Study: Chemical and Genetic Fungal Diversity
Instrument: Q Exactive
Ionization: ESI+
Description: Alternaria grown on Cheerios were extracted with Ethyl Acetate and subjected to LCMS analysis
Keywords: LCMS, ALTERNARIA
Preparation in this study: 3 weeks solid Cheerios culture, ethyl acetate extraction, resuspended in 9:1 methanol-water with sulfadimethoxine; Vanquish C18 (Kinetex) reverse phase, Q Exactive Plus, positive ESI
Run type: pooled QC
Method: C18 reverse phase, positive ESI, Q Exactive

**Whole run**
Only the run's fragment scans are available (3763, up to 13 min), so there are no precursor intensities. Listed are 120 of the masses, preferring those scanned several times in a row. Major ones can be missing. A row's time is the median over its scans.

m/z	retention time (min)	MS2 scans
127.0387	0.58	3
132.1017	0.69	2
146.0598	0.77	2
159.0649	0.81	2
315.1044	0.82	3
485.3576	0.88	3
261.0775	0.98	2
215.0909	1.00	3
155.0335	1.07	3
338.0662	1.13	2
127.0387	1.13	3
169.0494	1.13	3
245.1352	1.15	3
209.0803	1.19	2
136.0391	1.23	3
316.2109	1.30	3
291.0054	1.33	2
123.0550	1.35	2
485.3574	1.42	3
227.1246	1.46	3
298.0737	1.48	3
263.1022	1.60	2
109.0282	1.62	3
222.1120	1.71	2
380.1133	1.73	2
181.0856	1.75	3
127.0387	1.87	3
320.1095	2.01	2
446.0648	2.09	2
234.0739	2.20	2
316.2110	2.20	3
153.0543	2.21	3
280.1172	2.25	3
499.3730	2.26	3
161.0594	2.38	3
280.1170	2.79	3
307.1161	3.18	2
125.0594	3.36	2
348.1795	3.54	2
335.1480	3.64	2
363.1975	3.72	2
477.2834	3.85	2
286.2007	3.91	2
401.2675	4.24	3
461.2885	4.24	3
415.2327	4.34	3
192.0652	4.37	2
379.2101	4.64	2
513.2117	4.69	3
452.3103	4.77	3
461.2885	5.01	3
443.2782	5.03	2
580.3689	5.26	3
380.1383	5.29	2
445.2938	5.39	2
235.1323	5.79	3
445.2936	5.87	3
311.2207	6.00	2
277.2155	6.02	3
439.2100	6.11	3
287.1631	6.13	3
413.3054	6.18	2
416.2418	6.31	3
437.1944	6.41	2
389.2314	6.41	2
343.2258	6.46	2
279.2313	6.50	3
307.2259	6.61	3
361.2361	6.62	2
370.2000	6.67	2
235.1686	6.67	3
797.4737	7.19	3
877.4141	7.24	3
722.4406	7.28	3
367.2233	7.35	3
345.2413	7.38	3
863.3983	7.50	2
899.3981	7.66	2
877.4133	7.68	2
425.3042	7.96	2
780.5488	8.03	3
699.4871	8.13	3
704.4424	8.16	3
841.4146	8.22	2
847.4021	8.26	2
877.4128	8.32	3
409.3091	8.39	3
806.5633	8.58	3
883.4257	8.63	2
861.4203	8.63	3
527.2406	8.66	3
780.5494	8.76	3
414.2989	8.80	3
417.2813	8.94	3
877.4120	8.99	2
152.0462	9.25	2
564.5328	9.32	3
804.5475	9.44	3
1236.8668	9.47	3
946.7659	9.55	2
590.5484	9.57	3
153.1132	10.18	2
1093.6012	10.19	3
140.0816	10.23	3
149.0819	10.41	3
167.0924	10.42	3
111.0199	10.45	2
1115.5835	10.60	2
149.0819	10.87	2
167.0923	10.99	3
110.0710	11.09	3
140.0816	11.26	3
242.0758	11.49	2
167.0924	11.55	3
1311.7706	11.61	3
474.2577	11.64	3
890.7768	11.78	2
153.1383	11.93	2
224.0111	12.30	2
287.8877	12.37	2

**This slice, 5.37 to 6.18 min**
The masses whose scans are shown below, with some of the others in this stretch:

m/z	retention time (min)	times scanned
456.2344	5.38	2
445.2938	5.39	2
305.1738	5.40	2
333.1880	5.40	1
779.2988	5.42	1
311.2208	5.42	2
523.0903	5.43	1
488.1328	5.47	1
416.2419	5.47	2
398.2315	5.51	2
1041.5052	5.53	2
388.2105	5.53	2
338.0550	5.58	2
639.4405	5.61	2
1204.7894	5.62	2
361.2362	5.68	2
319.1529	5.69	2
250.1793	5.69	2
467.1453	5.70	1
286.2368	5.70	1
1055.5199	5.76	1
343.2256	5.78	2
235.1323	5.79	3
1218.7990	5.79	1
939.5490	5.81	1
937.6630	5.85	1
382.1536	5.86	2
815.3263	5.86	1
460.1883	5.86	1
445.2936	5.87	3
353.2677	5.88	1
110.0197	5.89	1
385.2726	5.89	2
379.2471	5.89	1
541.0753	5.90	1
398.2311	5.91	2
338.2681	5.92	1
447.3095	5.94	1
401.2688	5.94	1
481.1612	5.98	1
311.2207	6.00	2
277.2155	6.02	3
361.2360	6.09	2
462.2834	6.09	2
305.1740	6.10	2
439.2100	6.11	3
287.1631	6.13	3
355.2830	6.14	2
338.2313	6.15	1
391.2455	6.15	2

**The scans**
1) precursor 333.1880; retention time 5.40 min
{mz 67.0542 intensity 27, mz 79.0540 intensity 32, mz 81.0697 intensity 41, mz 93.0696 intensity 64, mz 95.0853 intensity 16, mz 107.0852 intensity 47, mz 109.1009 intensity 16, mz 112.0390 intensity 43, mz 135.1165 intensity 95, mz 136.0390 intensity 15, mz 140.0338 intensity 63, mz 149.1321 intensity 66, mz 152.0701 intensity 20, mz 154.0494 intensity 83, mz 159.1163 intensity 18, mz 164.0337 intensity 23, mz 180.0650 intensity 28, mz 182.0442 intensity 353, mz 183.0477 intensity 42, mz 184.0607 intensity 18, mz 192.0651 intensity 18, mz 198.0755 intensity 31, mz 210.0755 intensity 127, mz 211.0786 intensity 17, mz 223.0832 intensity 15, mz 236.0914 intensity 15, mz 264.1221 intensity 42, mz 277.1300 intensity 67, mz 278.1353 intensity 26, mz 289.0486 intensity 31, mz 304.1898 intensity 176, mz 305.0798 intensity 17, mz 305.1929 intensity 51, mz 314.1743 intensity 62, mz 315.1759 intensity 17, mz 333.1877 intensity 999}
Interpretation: Likely calcium adduct ion: CaC14H33N2O2S+. Confidence 0.55.

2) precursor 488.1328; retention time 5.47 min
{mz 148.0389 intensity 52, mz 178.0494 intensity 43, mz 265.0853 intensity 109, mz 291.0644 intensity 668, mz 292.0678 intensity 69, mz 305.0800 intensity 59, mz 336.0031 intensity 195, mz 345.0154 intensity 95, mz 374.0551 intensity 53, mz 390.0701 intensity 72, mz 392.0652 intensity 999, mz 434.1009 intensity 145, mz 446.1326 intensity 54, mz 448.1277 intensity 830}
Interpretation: C27H22NO8+; most likely C27H21NO8 as [M+H]+. No structure assigned.

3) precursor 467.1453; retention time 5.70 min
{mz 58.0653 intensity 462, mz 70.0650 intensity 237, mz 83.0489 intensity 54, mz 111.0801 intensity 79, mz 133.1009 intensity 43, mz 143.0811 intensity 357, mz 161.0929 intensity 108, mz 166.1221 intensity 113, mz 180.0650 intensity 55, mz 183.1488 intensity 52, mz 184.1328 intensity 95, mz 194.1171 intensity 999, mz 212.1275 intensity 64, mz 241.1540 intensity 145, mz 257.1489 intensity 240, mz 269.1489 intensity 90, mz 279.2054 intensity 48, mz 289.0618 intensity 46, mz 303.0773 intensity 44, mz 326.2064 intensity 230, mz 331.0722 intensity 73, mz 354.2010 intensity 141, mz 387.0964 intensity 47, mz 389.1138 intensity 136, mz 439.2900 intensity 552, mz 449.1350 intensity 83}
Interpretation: Fragments with one fitting formula: 166.1221 C10H16NO+, 143.0811 C6H11N2O2+, 111.0801 C7H11O+, 83.0489 C5H7O+, 70.0650 C4H8N+, 58.0653 C3H8N+. Commonly read as 70.0650 (proline immonium), though other structures fit.

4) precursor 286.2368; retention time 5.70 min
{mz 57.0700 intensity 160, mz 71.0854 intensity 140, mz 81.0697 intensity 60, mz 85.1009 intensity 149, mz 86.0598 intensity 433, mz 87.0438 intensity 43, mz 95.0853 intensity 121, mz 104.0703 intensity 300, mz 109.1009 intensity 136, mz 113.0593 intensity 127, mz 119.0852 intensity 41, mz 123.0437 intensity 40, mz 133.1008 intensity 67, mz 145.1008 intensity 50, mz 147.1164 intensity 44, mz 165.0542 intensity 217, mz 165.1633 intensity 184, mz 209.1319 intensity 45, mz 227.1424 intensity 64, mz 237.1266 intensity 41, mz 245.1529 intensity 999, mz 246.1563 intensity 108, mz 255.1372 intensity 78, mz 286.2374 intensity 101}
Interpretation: C16H32NO3+; most likely C16H31NO3 as [M+H]+. No structure assigned. Confidence 0.80. Likely class: Carboxylic acids and derivatives. A better scan would help confirm this.
Fragment ions: 286.2374 C16H32NO3+ precursor; 165.1633 C12H21+; 147.1164 C11H15+; 145.1008 C11H13+; 133.1008 C10H13+; 123.0437 C7H7O2+; 119.0852 C9H11+; 113.0593 C6H9O2+; 109.1009 C8H13+; 104.0703 C4H10NO2+; 95.0853 C7H11+; 87.0438 C4H7O2+; 86.0598 C4H8NO+; 85.1009 C6H13+; 81.0697 C6H9+; 71.0854 C5H11+; 57.0700 C4H9+

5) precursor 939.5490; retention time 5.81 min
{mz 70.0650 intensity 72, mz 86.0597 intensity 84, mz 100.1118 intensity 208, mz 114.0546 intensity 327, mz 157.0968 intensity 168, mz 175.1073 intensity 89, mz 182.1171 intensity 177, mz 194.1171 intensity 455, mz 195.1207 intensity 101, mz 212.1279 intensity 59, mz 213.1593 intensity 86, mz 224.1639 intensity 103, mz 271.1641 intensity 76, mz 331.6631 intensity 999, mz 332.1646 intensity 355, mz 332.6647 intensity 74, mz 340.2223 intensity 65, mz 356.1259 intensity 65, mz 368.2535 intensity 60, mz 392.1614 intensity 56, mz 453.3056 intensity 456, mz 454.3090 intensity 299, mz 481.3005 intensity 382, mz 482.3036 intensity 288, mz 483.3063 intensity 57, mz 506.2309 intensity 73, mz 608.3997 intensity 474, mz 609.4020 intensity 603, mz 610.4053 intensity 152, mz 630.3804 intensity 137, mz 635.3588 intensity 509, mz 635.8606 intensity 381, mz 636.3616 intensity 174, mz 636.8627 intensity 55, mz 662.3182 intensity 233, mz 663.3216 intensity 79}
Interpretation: Fragments with one fitting formula: 157.0968 C7H13N2O2+, 114.0546 C5H8NO2+, 100.1118 C6H14N+, 86.0597 C4H8NO+, 70.0650 C4H8N+.

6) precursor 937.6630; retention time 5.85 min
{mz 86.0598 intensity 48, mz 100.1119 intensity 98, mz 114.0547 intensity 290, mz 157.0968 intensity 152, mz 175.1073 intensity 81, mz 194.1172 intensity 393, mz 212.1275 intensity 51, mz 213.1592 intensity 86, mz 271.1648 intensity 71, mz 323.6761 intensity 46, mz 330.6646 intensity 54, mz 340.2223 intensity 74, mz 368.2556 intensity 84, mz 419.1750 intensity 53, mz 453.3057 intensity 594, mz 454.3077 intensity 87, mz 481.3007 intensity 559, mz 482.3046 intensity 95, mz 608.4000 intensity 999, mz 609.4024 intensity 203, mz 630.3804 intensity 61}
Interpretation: Ion formula probably C48H89N8O10+. This ion alone may not settle the call. Confidence 0.51.
Fragment ions: 630.3804 C28H52N7O9+; 608.4000 C31H54N5O7+; 368.2556 C20H30N7+; 213.1592 C11H21N2O2+; 212.1275 C11H18NO3+; 194.1172 C11H16NO2+; 175.1073 C7H15N2O3+; 157.0968 C7H13N2O2+; 114.0547 C5H8NO2+; 100.1119 C6H14N+; 86.0598 C4H8NO+

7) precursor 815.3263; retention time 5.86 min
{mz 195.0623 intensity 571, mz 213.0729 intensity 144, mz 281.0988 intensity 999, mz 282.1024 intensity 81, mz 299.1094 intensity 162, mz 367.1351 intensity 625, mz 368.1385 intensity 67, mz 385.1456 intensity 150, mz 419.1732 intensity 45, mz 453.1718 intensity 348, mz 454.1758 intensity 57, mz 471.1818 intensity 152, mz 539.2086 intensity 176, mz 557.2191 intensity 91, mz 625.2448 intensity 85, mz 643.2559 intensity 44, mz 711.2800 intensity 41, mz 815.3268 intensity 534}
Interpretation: [M+Na]+ of C36H56O19, probably CC(O)CC(=O)OC(C)CC(=O)OC(C)CC(=O)OC(C)CC(=O)OC(C)CC(=O)OC(C)CC(=O)OC(C)CC(=O)OC(C)CC(=O)OC(C)CC(=O)O. Confidence 0.79. Likely class: Carboxylic acids and derivatives.
Fragment ions: 815.3268 C36H56NaO19+ precursor; 711.2800 C32H48NaO16+; 625.2448 C28H42NaO14+; 557.2191 C24H38NaO13+; 539.2086 C24H36NaO12+; 471.1818 C20H32NaO11+; 453.1718 C20H30NaO10+; 419.1732 C15H31O13+; 385.1456 C16H26NaO9+; 367.1351 C16H24NaO8+; 299.1094 C12H20NaO7+; 281.0988 C12H18NaO6+; 213.0729 C8H14NaO5+; 195.0623 C8H12NaO4+
Structure candidates for C36H56O19 [M+Na]+, most likely first: CC(O)CC(=O)OC(C)CC(=O)OC(C)CC(=O)OC(C)CC(=O)OC(C)CC(=O)OC(C)CC(=O)OC(C)CC(=O)OC(C)CC(=O)OC(C)CC(=O)O: 0.79; something else: 0.21

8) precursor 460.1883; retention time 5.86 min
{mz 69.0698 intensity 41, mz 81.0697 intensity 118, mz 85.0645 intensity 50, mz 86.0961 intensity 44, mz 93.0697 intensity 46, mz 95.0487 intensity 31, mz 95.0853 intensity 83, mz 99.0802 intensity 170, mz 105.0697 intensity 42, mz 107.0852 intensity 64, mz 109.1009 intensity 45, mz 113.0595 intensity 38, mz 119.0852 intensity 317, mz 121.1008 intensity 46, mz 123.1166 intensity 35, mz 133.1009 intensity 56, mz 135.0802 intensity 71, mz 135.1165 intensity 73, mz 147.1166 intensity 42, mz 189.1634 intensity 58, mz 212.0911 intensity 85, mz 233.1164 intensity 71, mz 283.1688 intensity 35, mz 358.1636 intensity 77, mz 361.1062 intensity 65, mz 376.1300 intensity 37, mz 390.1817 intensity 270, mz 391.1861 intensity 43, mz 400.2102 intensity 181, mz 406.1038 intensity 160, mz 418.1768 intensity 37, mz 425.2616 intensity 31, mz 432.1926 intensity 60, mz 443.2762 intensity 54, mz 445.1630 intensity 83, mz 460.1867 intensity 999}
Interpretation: Mass differences fit CO to 432.1926, C2H2O to 418.1768. Fragments with one fitting formula: 147.1166 C11H15+, 135.1165 C10H15+, 135.0802 C9H11O+, 133.1009 C10H13+, 123.1166 C9H15+, 121.1008 C9H13+, 119.0852 C9H11+, 113.0595 C6H9O2+, 109.1009 C8H13+, 107.0852 C8H11+, 105.0697 C8H9+, 99.0802 C6H11O+, 95.0853 C7H11+, 95.0487 C6H7O+, 93.0697 C7H9+, 86.0961 C5H12N+, 85.0645 C5H9O+, 81.0697 C6H9+, 69.0698 C5H9+. Ranked ion formulas (unconfirmed): C23H30N3O5S+, score 0.41.

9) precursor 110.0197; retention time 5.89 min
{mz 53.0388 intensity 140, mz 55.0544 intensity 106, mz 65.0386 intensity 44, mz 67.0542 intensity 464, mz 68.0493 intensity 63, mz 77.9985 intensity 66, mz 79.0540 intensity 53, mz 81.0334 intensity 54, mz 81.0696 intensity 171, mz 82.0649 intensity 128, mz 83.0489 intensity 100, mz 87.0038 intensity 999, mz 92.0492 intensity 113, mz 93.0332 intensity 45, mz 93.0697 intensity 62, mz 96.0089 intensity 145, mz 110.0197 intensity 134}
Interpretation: Unknown.

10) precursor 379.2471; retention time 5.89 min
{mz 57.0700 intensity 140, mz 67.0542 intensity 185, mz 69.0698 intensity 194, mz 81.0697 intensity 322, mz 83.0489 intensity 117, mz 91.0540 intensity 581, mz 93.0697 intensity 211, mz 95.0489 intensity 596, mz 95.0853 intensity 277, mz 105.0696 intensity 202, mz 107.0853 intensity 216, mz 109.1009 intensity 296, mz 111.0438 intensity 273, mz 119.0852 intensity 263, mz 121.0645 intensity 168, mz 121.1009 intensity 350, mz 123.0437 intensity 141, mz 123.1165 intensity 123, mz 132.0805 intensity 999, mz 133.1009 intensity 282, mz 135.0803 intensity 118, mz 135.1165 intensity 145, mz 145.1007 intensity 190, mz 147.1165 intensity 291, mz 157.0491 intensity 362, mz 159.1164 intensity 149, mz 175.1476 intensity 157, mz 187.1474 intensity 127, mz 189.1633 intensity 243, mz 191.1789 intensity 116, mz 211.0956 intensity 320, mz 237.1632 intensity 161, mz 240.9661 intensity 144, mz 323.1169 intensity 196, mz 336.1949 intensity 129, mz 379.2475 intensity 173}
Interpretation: C22H35O5+; most likely C22H34O5 as [M+H]+. No structure assigned. Confidence 0.82.
Fragment ions: 379.2475 C22H35O5+ precursor; 211.0956 C11H15O4+; 191.1789 C14H23+; 189.1633 C14H21+; 187.1474 C14H19+; 175.1476 C13H19+; 159.1164 C12H15+; 157.0491 C7H9O4+; 147.1165 C11H15+; 145.1007 C11H13+; 135.1165 C10H15+; 135.0803 C9H11O+; 133.1009 C10H13+; 123.1165 C9H15+; 123.0437 C7H7O2+; 121.1009 C9H13+; 121.0645 C8H9O+; 119.0852 C9H11+; 111.0438 C6H7O2+; 109.1009 C8H13+; 107.0853 C8H11+; 105.0696 C8H9+; 95.0853 C7H11+; 95.0489 C6H7O+; 93.0697 C7H9+; 91.0540 C7H7+; 83.0489 C5H7O+; 81.0697 C6H9+; 69.0698 C5H9+; 67.0542 C5H7+; 57.0700 C4H9+

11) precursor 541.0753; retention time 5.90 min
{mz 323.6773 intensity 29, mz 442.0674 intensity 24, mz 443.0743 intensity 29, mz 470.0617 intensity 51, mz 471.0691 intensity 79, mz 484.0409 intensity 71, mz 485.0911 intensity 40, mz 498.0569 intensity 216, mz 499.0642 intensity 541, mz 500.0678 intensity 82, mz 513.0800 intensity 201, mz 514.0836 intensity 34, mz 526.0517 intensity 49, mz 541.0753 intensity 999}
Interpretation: C29H17O11+; most likely C29H16O11 as [M+H]+. No structure assigned. Confidence 0.81.
Fragment ions: 541.0753 C29H17O11+ precursor; 513.0800 C28H17O10+ (loss of CO); 499.0642 C27H15O10+ (loss of C2H2O); 498.0569 C27H14O10+•; 471.0691 C26H15O9+ (loss of C3H2O2); 443.0743 C25H15O8+ (loss of C4H2O3)

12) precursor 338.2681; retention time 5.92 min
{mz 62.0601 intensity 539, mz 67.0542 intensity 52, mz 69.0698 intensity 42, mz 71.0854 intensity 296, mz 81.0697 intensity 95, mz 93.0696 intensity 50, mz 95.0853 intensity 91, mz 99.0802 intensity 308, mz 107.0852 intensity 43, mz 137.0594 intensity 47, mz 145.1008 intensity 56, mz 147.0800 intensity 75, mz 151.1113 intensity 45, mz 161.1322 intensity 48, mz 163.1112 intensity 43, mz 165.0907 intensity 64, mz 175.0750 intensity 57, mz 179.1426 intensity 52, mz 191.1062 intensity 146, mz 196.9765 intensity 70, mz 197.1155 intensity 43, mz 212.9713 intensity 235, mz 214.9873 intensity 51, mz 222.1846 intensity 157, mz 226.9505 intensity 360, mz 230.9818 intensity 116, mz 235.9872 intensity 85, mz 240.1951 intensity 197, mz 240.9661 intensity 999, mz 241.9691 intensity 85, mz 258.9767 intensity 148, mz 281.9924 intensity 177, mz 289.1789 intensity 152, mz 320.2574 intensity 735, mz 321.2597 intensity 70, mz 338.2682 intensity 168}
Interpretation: The ion is C20H36NO3+. A better scan would help confirm this.

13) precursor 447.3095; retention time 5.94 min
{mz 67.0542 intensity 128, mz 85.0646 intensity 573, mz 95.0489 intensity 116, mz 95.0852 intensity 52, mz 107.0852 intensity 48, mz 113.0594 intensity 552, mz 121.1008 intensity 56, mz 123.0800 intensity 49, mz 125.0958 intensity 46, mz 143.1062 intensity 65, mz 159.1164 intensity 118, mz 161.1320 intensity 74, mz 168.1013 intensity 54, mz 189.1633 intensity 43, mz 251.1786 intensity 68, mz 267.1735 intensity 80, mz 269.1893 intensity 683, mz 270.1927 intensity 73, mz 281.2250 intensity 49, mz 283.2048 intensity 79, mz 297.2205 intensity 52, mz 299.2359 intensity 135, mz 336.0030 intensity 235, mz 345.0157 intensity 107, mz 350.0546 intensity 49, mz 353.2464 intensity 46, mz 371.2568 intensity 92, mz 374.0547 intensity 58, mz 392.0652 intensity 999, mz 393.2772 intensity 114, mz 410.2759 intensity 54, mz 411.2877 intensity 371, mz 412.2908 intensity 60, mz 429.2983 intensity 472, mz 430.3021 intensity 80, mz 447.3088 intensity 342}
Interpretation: The ion is C27H43O5+. Confidence 1.00.
Fragment ions: 447.3088 C27H43O5+ precursor; 429.2983 C27H41O4+ (loss of H2O); 411.2877 C27H39O3+ (loss of 2 H2O); 393.2772 C27H37O2+ (loss of 3 H2O); 371.2568 C24H35O3+ (loss of C3H8O2); 353.2464 C24H33O2+; 299.2359 C21H31O+; 297.2205 C21H29O+; 283.2048 C20H27O+; 281.2250 C21H29+; 269.1893 C19H25O+; 189.1633 C14H21+; 161.1320 C12H17+; 159.1164 C12H15+; 143.1062 C8H15O2+; 125.0958 C8H13O+; 123.0800 C8H11O+; 121.1008 C9H13+; 113.0594 C6H9O2+; 107.0852 C8H11+; 95.0852 C7H11+; 95.0489 C6H7O+; 85.0646 C5H9O+; 67.0542 C5H7+

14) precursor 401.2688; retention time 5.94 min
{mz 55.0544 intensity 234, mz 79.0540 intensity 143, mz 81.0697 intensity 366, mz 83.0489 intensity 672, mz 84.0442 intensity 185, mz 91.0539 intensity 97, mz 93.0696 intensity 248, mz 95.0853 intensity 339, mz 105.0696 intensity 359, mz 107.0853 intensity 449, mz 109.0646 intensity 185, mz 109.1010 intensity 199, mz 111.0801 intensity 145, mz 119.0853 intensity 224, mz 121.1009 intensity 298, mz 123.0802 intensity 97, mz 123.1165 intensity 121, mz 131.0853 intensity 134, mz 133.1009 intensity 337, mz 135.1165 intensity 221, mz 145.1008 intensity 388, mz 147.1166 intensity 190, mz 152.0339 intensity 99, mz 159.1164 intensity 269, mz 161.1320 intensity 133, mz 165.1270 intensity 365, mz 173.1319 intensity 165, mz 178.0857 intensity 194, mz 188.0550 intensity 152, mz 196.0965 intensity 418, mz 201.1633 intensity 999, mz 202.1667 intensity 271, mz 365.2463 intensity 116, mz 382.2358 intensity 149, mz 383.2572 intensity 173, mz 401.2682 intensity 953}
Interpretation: Ion formula probably C25H37O4+. A better scan would help confirm this. Confidence 0.89.
Fragment ions: 401.2682 C25H37O4+ precursor; 383.2572 C25H35O3+ (loss of H2O); 365.2463 C25H33O2+ (loss of 2 H2O); 201.1633 C15H21+; 173.1319 C13H17+; 165.1270 C11H17O+; 161.1320 C12H17+; 159.1164 C12H15+; 147.1166 C11H15+; 145.1008 C11H13+; 135.1165 C10H15+; 133.1009 C10H13+; 131.0853 C10H11+; 123.1165 C9H15+; 123.0802 C8H11O+; 121.1009 C9H13+; 119.0853 C9H11+; 111.0801 C7H11O+; 109.1010 C8H13+; 109.0646 C7H9O+; 107.0853 C8H11+; 105.0696 C8H9+; 95.0853 C7H11+; 93.0696 C7H9+; 91.0539 C7H7+; 83.0489 C5H7O+; 81.0697 C6H9+; 79.0540 C6H7+; 55.0544 C4H7+

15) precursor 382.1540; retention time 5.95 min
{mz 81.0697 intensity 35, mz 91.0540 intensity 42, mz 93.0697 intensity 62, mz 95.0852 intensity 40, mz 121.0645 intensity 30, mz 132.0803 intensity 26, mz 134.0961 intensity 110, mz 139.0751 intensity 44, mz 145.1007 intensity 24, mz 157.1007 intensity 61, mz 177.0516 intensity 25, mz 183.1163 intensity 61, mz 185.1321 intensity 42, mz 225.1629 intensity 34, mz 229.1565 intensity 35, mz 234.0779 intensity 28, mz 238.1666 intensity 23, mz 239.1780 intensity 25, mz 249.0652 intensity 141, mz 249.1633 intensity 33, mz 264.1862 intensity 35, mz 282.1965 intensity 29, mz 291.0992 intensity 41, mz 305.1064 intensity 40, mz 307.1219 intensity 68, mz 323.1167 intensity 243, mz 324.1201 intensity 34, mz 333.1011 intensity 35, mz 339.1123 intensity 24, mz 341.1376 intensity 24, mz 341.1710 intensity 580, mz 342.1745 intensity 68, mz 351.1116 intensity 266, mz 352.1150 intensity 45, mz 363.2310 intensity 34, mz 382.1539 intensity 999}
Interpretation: The ion is C24H20N3O2+. Confidence 0.93.
Fragment ions: 382.1539 C24H20N3O2+ precursor; 351.1116 C23H15N2O2+ (loss of CH5N); 339.1123 C22H15N2O2+ (loss of C2H5N); 333.1011 C23H13N2O+; 323.1167 C22H15N2O+ (loss of C2H5NO); 307.1219 C22H15N2+ (loss of C2H5NO2); 305.1064 C22H13N2+ (loss of C2H7NO2); 249.0652 C15H9N2O2+; 183.1163 C14H15+; 157.1007 C12H13+; 145.1007 C11H13+; 139.0751 C8H11O2+; 134.0961 C9H12N+; 132.0803 C9H10N+; 121.0645 C8H9O+; 95.0852 C7H11+; 93.0697 C7H9+; 91.0540 C7H7+; 81.0697 C6H9+

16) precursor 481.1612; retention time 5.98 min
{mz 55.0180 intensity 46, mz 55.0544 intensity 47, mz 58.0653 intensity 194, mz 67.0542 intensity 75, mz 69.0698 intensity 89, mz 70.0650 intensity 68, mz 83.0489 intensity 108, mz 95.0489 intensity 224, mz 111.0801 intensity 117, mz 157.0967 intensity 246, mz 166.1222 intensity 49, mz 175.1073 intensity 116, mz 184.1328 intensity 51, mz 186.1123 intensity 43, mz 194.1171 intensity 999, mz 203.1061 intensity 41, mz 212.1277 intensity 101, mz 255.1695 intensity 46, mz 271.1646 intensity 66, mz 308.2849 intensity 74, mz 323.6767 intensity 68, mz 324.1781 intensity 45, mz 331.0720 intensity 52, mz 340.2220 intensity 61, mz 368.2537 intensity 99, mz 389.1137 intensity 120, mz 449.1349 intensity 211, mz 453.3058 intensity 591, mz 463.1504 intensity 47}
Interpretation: C24H30ClO8+; most likely C24H29ClO8 as [M+H]+. No structure assigned. Some main peaks are unassigned, so the spectrum may be mixed.

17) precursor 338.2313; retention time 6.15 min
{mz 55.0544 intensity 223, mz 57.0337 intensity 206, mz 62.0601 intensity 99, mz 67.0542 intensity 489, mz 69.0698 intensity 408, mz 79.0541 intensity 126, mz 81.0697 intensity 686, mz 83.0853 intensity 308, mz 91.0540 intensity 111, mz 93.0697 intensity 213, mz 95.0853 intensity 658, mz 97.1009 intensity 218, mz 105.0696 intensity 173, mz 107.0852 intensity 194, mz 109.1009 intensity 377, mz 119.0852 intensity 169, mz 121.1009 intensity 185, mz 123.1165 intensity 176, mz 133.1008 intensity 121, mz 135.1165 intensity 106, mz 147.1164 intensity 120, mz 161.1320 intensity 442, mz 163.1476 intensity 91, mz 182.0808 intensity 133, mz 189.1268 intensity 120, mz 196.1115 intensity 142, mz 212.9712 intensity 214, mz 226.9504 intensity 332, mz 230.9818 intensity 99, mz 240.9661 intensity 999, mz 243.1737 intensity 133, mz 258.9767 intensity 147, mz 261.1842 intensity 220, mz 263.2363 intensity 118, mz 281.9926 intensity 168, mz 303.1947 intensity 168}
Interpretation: C19H32NO4+; most likely C19H28O4 as [M+NH4]+. No structure assigned. Confidence 0.84.
Fragment ions: 303.1947 C19H27O3+ (loss of H2O + NH3); 263.2363 C18H31O+ (loss of CHNO3); 261.1842 C17H25O2+ (loss of C2H7NO2); 243.1737 C17H23O+; 189.1268 C13H17O+; 182.0808 C9H12NO3+; 163.1476 C12H19+; 161.1320 C12H17+; 147.1164 C11H15+; 135.1165 C10H15+; 133.1008 C10H13+; 123.1165 C9H15+; 121.1009 C9H13+; 119.0852 C9H11+; 109.1009 C8H13+; 107.0852 C8H11+; 105.0696 C8H9+; 97.1009 C7H13+; 95.0853 C7H11+; 93.0697 C7H9+; 91.0540 C7H7+; 83.0853 C6H11+; 81.0697 C6H9+; 79.0541 C6H7+; 69.0698 C5H9+; 67.0542 C5H7+; 57.0337 C3H5O+; 55.0544 C4H7+

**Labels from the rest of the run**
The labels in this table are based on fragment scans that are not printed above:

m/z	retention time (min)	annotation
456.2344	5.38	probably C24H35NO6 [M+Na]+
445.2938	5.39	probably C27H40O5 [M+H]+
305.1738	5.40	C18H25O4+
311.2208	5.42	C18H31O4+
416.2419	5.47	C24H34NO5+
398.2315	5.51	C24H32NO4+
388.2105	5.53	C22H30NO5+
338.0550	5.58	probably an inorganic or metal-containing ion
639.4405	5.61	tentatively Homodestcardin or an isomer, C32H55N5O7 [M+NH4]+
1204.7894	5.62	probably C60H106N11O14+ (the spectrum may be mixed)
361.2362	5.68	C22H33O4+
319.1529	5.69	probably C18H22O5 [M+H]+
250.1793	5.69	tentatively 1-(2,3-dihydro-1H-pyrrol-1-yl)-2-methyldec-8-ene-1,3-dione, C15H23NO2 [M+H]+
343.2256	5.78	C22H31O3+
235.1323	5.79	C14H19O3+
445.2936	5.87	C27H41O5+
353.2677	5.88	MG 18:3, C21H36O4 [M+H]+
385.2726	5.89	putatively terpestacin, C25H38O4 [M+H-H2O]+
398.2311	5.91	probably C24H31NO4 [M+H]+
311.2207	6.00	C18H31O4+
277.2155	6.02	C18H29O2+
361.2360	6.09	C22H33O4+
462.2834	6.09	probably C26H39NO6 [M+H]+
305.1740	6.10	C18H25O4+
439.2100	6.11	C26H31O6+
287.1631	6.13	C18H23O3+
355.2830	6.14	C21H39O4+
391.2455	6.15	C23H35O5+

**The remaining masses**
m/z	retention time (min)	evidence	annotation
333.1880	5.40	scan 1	probably a calcium adduct ion
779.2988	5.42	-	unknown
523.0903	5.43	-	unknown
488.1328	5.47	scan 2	probably C27H21NO8 [M+H]+
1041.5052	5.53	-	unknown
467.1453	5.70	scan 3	unknown
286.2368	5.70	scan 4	probably C16H31NO3 [M+H]+
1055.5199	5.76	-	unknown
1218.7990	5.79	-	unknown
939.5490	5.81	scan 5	unknown
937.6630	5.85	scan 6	tentatively C48H89N8O10+
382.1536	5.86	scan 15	C24H20N3O2+
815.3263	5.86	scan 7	likely CC(O)CC(=O)OC(C)CC(=O)OC(C)CC(=O)OC(C)CC(=O)OC(C)CC(=O)OC(C)CC(=O)OC(C)CC(=O)OC(C)CC(=O)OC(C)CC(=O)O, C36H56O19 [M+Na]+, usually a lab contaminant
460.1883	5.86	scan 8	unknown
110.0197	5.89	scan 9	unknown
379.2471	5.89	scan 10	probably C22H34O5 [M+H]+
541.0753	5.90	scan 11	probably C29H16O11 [M+H]+
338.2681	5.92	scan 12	probably C20H36NO3+
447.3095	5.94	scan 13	C27H43O5+
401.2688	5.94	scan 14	tentatively C25H37O4+
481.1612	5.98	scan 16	probably C24H29ClO8 [M+H]+ (the spectrum may be mixed)
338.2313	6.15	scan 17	probably C19H28O4 [M+NH4]+